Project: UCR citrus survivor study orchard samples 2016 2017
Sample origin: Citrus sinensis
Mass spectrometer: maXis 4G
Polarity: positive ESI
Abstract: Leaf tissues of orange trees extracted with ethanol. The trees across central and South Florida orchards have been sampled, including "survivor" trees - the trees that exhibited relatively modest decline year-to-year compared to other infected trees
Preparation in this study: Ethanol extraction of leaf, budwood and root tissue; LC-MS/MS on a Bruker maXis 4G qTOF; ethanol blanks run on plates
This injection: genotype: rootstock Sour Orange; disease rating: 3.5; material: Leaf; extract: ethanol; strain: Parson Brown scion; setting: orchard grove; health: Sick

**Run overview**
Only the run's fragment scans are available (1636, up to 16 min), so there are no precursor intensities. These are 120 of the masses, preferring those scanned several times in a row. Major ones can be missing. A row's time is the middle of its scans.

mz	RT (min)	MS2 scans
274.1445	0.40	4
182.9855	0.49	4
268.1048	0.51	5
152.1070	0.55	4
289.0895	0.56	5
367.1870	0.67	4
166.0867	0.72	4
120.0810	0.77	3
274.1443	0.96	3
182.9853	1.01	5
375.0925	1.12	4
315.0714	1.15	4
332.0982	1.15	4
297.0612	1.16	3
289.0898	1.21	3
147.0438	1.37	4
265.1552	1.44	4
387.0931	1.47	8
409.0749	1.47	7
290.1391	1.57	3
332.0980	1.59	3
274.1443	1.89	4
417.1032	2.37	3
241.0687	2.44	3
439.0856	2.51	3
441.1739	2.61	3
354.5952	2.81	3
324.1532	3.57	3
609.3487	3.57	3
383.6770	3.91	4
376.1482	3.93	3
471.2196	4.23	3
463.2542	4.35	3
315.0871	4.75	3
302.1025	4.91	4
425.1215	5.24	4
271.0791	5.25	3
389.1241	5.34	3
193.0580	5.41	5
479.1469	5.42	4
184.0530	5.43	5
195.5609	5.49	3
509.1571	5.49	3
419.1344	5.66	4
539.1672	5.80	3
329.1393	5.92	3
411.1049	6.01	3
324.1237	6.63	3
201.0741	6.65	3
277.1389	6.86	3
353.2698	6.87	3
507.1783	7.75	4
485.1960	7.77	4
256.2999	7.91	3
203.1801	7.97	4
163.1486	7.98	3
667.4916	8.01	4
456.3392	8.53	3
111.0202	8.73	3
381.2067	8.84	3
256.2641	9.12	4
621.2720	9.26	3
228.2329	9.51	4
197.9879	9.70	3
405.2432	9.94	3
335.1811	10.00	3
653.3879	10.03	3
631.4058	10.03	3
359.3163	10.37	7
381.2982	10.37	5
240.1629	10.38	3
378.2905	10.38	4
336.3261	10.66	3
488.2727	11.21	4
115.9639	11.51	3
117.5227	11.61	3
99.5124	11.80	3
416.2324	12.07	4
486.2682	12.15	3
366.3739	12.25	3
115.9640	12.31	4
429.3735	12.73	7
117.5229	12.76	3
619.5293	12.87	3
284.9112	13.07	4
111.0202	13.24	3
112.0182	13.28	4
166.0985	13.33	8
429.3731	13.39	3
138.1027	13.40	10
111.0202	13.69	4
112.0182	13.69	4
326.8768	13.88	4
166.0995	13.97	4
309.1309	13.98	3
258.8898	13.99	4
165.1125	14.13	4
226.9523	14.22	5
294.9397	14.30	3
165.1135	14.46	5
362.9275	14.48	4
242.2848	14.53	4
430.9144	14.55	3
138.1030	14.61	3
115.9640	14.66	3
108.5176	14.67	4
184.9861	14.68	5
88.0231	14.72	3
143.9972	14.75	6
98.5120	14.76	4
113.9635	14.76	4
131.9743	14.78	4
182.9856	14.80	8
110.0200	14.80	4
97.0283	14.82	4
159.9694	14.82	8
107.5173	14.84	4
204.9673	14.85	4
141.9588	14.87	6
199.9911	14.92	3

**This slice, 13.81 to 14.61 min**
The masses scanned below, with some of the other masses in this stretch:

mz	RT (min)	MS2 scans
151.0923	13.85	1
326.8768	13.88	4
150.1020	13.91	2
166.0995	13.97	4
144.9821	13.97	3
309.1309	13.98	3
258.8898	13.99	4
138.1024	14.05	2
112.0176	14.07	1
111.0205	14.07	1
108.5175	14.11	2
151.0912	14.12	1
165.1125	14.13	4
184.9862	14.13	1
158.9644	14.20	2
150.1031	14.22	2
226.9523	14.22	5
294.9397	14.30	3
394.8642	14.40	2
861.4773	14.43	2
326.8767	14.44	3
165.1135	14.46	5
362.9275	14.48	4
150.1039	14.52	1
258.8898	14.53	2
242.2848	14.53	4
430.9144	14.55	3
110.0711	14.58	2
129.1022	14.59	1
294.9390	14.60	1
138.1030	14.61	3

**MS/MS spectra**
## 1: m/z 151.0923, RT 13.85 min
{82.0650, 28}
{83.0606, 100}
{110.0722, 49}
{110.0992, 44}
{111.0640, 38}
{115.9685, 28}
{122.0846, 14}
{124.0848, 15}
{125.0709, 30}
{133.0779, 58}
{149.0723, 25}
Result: Formula: undetermined. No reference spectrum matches.

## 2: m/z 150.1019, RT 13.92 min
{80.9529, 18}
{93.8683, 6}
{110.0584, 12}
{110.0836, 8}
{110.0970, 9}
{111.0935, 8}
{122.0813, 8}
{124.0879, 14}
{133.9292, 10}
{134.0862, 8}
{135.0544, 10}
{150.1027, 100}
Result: Tentative composition C8H12N3+. A better scan would help confirm this.

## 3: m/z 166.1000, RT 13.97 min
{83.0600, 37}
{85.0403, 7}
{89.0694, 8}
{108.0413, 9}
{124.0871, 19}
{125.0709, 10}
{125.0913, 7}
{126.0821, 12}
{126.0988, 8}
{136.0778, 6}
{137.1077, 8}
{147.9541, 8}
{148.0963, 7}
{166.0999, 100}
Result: By mass alone: 89.0694 C3H9N2O+, 85.0403 C3H5N2O+. Formula: undetermined. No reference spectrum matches.

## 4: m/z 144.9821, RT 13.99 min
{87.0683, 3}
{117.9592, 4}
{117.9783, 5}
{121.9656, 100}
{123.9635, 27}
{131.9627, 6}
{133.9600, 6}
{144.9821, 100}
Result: Reads as inorganic or metal-containing ion.

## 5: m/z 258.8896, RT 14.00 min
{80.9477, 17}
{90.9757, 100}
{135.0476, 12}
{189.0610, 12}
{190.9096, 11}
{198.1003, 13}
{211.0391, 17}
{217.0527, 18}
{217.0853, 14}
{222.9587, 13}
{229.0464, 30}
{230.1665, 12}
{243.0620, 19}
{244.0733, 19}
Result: Reads as salt cluster ion (CH5O4Cl2Na3K+). A better scan would help confirm this.

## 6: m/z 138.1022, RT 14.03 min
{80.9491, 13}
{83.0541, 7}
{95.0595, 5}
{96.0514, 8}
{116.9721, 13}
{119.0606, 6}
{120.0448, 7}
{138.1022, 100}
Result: Tentative composition C7H12N3+.

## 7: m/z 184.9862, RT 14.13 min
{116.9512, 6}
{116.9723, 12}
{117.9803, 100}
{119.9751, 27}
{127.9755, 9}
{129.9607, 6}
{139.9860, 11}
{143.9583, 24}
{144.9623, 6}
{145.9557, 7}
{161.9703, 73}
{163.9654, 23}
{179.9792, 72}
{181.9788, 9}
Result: Reads as inorganic or metal-containing ion.

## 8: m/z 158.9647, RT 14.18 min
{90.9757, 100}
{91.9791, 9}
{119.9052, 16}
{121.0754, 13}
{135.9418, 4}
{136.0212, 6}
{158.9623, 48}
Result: Reads as salt cluster ion. A better scan would help confirm this.

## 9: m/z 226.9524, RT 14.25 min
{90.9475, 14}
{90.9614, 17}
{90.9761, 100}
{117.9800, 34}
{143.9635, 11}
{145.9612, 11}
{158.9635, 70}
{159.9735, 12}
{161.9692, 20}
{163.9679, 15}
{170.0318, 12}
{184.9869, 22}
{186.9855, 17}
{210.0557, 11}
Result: Reads as salt cluster ion. A better scan would help confirm this.

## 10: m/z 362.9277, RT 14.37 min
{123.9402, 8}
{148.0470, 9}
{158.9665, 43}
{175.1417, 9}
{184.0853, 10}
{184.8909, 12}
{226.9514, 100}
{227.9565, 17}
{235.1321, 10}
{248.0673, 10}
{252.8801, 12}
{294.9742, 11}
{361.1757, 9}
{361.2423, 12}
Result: Reads as salt cluster ion. A better scan would help confirm this.

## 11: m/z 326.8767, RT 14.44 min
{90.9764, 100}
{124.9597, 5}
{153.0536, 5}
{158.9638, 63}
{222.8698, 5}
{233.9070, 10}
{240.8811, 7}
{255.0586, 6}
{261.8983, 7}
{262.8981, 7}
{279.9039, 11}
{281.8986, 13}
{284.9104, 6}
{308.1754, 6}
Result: Reads as inorganic or metal-containing ion. A better scan would help confirm this.

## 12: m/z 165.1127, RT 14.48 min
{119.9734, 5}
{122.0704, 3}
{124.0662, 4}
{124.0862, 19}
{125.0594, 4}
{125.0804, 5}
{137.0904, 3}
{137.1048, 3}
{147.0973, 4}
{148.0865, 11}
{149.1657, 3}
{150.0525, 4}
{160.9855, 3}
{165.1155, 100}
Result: Neutral losses: NH3 to 148.0865. Candidate ion formulas, none certain: C8H13N4+, score 0.79. If C8H13N4+: fragment formulas: 148.0865 C8H10N3+, 124.0862 C6H10N3+. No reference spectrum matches.

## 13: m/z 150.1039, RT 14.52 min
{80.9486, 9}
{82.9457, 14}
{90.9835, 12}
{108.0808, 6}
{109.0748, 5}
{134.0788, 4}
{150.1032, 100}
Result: Tentative composition C8H12N3+. A better scan would help confirm this.

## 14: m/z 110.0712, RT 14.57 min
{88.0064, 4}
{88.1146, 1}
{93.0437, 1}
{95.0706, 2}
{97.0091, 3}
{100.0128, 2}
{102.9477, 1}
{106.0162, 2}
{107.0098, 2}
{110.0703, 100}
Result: Neutral losses: NH3 to 93.0437. Ion C5H8N3+, likely [M+H]+ of C5H7N3; structure open.

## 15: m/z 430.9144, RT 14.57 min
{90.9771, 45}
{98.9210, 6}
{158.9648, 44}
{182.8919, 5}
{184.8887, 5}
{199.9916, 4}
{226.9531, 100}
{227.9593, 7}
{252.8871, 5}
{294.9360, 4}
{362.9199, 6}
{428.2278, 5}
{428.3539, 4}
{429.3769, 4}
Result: Reads as salt cluster ion.

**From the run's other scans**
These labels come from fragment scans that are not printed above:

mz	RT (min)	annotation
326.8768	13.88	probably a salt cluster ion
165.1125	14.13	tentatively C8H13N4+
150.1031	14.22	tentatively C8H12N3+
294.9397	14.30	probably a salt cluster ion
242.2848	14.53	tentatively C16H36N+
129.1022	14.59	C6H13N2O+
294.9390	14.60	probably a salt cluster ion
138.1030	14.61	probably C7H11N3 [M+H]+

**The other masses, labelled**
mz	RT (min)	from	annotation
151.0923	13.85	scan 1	unassigned
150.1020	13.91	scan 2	tentatively C8H12N3+
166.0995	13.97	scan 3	unassigned
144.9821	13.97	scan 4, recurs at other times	probably an inorganic or metal-containing ion (perhaps background, or a peak's tail)
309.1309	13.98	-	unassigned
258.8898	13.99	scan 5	probably a salt cluster ion
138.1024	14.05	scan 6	tentatively C7H12N3+
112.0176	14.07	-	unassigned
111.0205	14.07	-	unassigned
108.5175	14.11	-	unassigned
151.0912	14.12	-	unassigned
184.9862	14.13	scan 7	probably an inorganic or metal-containing ion
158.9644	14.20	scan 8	probably a salt cluster ion
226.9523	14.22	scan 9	probably a salt cluster ion
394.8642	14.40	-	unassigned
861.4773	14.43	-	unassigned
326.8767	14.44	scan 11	probably an inorganic or metal-containing ion
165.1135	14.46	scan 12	unassigned
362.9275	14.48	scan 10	probably a salt cluster ion
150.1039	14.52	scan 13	tentatively C8H12N3+
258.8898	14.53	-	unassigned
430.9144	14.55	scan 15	probably a salt cluster ion
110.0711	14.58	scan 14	probably C5H7N3 [M+H]+